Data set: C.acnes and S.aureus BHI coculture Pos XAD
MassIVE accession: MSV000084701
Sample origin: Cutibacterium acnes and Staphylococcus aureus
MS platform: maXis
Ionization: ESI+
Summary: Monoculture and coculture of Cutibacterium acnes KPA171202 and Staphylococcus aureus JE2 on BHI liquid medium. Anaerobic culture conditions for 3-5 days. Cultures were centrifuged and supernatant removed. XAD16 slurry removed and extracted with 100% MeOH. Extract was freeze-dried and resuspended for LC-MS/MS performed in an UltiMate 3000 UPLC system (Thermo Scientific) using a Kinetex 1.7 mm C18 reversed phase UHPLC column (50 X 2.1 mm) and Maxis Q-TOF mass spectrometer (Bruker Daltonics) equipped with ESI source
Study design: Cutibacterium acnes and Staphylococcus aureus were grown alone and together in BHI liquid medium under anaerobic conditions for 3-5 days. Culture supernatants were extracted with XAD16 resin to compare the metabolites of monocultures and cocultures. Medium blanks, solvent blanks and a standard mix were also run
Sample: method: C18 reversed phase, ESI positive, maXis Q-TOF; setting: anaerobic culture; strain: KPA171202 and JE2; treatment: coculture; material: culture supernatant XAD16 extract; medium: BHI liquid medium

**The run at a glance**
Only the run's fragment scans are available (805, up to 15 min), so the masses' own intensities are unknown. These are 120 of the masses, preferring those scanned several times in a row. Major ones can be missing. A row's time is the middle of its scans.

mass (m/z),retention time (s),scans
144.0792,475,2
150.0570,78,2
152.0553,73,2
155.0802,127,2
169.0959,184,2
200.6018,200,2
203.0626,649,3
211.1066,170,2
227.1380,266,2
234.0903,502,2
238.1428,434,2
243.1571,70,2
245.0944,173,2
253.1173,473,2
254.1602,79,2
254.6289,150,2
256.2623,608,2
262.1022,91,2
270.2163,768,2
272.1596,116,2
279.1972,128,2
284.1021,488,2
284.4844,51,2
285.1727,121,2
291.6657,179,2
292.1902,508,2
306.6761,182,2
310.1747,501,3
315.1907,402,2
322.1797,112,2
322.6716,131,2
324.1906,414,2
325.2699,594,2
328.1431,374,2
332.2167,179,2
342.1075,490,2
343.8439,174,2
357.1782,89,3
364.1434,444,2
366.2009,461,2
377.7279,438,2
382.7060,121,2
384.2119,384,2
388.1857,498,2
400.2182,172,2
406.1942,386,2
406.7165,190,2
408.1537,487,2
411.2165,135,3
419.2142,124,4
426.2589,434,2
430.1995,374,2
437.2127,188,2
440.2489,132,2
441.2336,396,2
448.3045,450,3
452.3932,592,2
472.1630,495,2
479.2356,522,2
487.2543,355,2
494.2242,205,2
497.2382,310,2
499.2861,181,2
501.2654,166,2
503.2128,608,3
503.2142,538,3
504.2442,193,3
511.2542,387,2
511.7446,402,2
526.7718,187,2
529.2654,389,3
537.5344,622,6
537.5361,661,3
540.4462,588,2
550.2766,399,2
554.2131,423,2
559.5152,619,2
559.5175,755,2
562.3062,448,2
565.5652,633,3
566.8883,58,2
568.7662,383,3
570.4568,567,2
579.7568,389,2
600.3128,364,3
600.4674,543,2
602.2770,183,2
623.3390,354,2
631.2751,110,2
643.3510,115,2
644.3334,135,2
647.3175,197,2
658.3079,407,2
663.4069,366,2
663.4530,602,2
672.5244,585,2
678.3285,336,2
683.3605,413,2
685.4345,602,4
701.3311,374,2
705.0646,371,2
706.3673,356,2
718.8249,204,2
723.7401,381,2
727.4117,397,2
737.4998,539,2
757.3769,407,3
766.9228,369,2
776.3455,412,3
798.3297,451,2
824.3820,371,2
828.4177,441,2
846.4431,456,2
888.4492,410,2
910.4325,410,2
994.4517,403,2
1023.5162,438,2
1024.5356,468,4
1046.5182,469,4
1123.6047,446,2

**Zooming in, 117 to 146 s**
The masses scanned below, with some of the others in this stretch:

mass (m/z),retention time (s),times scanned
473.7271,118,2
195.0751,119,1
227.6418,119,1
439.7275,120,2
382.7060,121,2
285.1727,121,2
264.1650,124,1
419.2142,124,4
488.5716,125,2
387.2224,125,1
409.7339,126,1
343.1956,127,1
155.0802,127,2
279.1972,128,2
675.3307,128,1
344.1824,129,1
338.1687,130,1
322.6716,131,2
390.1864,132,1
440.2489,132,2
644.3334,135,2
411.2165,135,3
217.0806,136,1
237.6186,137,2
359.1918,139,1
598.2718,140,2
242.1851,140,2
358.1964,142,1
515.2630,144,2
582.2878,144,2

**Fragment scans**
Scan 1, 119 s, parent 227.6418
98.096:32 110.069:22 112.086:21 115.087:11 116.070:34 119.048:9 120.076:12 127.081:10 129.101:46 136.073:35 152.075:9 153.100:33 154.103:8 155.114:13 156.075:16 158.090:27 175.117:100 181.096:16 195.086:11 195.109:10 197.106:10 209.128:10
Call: Not annotated.

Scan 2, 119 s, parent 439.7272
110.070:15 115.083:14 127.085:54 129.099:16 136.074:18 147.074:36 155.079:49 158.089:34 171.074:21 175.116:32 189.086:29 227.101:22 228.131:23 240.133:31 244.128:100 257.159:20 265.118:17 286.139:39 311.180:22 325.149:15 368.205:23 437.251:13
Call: Low-mass fragments fit 171.074 C7H11N2O3+, 110.070 C5H8N3+.

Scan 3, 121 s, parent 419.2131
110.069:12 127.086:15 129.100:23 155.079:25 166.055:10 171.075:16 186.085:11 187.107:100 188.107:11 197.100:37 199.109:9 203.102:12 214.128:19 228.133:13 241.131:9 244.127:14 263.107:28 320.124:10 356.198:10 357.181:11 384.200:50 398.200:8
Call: Low-mass fragments fit 127.086 C6H11N2O+.

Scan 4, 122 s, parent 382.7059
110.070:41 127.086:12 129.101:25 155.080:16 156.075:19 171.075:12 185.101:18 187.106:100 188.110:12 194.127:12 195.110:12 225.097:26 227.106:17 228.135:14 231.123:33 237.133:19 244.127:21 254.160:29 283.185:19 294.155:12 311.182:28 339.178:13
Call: Low-mass fragments fit 171.075 C7H11N2O3+, 156.075 C6H10N3O2+, 127.086 C6H11N2O+, 110.070 C5H8N3+.

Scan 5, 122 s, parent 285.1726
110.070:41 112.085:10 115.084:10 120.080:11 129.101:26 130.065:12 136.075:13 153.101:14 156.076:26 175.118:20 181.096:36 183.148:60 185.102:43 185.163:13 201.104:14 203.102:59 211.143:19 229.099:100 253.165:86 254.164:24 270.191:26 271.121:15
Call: Low-mass fragments fit 136.075 C8H10NO+, 120.080 C8H10N+, 110.070 C5H8N3+.

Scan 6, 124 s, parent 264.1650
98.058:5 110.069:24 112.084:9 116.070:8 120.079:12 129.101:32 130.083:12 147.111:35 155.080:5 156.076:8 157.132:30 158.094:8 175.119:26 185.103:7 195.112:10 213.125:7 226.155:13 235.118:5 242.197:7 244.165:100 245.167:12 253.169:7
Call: Low-mass fragments fit 157.132 C8H17N2O+, 147.111 C6H15N2O2+, 129.101 C6H13N2O+.

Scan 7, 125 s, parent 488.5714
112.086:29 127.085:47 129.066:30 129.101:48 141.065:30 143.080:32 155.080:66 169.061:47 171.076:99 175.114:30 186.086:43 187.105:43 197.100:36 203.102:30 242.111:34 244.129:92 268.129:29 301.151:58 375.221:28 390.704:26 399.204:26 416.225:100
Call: Low-mass fragments fit 155.080 C7H11N2O2+, 143.080 C6H11N2O2+, 141.065 C6H9N2O2+, 112.086 C5H10N3+.

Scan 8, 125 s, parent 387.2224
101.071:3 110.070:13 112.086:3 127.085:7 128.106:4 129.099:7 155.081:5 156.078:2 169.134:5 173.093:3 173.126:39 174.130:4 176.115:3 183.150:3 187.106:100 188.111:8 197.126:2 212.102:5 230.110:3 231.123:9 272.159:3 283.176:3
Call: Best ion formula, uncertain: C17H31N4O6+.
Peaks: 110.070 C5H8N3+ | 127.085 C6H11N2O+ | 155.081 C7H11N2O2+ | 173.126 C8H17N2O2+ | 187.106 C8H15N2O3+

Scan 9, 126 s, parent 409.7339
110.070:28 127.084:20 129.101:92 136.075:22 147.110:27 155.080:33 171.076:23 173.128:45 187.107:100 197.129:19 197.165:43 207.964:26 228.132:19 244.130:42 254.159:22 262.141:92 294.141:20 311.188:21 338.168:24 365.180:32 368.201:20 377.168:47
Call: Low-mass fragments fit 136.075 C8H10NO+, 110.070 C5H8N3+.

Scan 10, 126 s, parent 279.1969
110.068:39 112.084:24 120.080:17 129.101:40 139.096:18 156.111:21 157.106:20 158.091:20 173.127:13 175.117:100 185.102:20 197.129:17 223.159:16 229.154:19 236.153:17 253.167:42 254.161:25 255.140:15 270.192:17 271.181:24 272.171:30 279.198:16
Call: No confident match or formula.

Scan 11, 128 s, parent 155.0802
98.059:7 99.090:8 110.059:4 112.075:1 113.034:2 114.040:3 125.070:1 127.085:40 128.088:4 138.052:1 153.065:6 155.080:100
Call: [M+H]+ of C7H10N2O2; probably Cyclo-prolylglycine, O=C1NCC(=O)N2CCCC12 or a near isomer.
Peaks: 98.059 C5H8NO+ loss of C2H3NO | 99.090 C5H11N2+ loss of C2O2 | 110.059 C6H8NO+ loss of CH3NO | 113.034 C4H5N2O2+ loss of C3H6 | 127.085 C6H11N2O+ loss of CO | 155.080 C7H11N2O2+ (precursor)

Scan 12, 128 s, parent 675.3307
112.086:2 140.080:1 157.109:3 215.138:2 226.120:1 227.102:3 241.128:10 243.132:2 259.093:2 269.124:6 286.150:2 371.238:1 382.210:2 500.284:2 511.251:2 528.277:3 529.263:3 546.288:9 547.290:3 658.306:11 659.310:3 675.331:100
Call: Losses from the precursor: C5H7NO3 to 546.288. Low-mass fragments fit 140.080 C6H10N3O+, 112.086 C5H10N3+. Formula candidates: C32H47N6O10+, score 0.08.

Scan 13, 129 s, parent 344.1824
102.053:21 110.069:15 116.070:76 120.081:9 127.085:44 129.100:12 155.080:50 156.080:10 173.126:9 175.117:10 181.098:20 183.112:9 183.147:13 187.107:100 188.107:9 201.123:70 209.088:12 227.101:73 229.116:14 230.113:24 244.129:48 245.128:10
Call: Best ion formula, uncertain: C15H26N3O6+.
Peaks: 110.069 C5H8N3+ | 116.070 C5H10NO2+ | 127.085 C6H11N2O+ | 155.080 C7H11N2O2+ loss of C8H15NO4 | 156.080 C11H10N+ | 173.126 C8H17N2O2+ loss of C7H9NO4 | 183.112 C9H15N2O2+ loss of C6H11NO4 | 183.147 C10H19N2O+ loss of C5H7NO5 | 187.107 C8H15N2O3+ loss of C7H11NO3 | 201.123 C9H17N2O3+ loss of C6H9NO3 | 227.101 C10H15N2O4+ loss of C5H11NO2 | 229.116 C10H17N2O4+ loss of C5H9NO2

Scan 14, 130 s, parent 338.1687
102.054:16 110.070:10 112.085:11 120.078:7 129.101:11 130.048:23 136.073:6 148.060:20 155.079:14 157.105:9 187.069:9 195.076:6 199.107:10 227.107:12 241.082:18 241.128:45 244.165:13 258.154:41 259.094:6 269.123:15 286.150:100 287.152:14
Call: Low-mass fragments fit 130.048 C5H8NO3+, 112.085 C5H10N3+, 110.070 C5H8N3+, 102.054 C4H8NO2+.

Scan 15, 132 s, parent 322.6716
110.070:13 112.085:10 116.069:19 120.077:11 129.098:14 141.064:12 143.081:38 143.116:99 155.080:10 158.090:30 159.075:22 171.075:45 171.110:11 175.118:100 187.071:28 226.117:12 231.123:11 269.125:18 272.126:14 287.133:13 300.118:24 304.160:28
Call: Low-mass fragments fit 116.069 C5H10NO2+, 110.070 C5H8N3+.

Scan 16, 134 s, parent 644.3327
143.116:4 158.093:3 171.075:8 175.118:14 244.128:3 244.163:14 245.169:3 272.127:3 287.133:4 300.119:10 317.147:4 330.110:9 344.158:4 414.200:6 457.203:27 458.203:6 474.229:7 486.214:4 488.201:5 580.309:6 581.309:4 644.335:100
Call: Low-mass fragments fit 171.075 C7H11N2O3+.

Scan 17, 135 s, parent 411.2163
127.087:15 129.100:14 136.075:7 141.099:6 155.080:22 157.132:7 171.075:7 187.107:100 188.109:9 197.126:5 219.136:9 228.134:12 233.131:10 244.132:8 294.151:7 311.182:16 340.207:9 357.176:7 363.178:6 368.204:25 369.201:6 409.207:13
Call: Low-mass fragments fit 171.075 C7H11N2O3+, 136.075 C8H10NO+.

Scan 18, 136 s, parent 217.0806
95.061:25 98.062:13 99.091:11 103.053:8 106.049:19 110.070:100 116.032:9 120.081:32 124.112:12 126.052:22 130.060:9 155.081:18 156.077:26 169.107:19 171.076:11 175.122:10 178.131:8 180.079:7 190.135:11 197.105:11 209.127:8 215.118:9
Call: Low-mass fragments fit 106.049 C3H8NO3+, 103.053 C8H7+, 99.091 C5H11N2+.

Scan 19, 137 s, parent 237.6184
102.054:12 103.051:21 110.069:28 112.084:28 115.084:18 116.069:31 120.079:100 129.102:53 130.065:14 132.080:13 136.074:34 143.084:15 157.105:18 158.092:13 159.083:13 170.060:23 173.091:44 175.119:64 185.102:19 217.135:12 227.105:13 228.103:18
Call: Unknown.

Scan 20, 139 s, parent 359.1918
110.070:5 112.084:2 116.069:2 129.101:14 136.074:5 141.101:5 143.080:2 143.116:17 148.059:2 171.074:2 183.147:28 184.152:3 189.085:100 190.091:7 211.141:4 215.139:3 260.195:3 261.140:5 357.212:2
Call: Formula candidates: C15H27N4O6+, score 0.11.

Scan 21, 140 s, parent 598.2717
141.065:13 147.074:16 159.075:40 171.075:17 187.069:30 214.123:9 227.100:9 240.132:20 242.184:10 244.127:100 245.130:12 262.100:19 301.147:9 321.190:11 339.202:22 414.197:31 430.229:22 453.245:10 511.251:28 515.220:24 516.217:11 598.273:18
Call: Low-mass fragments fit 171.075 C7H11N2O3+, 147.074 C5H11N2O3+.

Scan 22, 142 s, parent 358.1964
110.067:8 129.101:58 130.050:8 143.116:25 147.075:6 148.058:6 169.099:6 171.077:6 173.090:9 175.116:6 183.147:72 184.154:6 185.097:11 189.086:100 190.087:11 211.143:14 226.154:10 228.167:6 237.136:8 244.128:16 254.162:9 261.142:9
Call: Tentatively Pro-Ile-Glu, CCC(C)C(NC(=O)C1CCCN1)C(=O)NC(CCC(=O)O)C(=O)O or a related isomer (C16H27N3O6, [M+H]+).
Peaks: 129.101 C6H13N2O+ | 130.050 C5H8NO3+ | 143.116 C7H15N2O+ | 147.075 C5H11N2O3+ | 148.058 C5H10NO4+ | 169.099 C13H13+ | 173.090 C7H13N2O3+ loss of C9H15NO3 | 183.147 C10H19N2O+ loss of C6H9NO5 | 189.086 C7H13N2O4+ loss of C9H15NO2 | 211.143 C11H19N2O2+ loss of C5H9NO4 | 261.142 C11H21N2O5+ loss of C5H7NO

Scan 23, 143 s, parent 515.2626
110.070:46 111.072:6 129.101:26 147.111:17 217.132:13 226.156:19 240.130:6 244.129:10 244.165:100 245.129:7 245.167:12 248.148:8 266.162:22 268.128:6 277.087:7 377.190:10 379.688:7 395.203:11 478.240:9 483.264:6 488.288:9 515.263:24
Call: Low-mass fragments fit 147.111 C6H15N2O2+, 110.070 C5H8N3+.

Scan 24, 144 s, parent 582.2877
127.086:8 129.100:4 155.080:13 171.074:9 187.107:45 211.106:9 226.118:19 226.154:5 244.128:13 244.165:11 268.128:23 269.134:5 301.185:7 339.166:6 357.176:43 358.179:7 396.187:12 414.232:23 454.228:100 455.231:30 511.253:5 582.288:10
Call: Ion C25H40N7O9+, likely [M+H]+ of C25H39N7O9; structure open.
Structure candidates for C25H39N7O9 [M+H]+, most likely first: CC(N)C(=O)NCC(=O)N1CCCC1C(=O)N1CC(O)CC1C(=O)NCC(=O)N1CCCC1C(=O)NC(C)C(=O)O (in silico) (16%) | other (84%)
Peaks: 127.086 C6H11N2O+ | 155.080 C7H11N2O2+ | 187.107 C8H15N2O3+ | 211.106 C10H15N2O3+ | 226.118 C10H16N3O3+ | 226.154 C11H20N3O2+ | 301.185 C13H25N4O4+ | 339.166 C20H23N2O3+ | 414.232 C18H32N5O6+ loss of C7H8N2O3 | 582.288 C25H40N7O9+ (precursor)

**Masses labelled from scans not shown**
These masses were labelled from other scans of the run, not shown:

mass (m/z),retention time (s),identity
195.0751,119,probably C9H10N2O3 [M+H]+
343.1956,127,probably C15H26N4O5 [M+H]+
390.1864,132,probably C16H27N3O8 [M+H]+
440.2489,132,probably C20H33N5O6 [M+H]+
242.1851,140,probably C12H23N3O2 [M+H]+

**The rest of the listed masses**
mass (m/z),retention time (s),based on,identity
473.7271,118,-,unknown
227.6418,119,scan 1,unknown
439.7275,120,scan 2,unknown
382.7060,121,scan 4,unknown
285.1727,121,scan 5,unknown
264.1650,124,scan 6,unknown
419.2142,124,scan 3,unknown
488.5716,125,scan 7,unknown
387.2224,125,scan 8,tentatively C17H31N4O6+
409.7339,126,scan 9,unknown
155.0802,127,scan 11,"likely Cyclo-prolylglycine or an isomer, C7H10N2O2 [M+H]+"
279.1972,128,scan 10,unknown
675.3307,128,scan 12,unknown
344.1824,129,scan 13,tentatively C15H26N3O6+
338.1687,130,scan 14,unknown
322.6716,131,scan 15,unknown
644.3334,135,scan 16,unknown
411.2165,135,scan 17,unknown
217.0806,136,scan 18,unknown
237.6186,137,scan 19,unknown
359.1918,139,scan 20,unknown
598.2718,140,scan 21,unknown
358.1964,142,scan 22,"tentatively Pro-Ile-Glu or an isomer, C16H27N3O6 [M+H]+"
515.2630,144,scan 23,unknown
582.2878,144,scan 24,probably C25H39N7O9 [M+H]+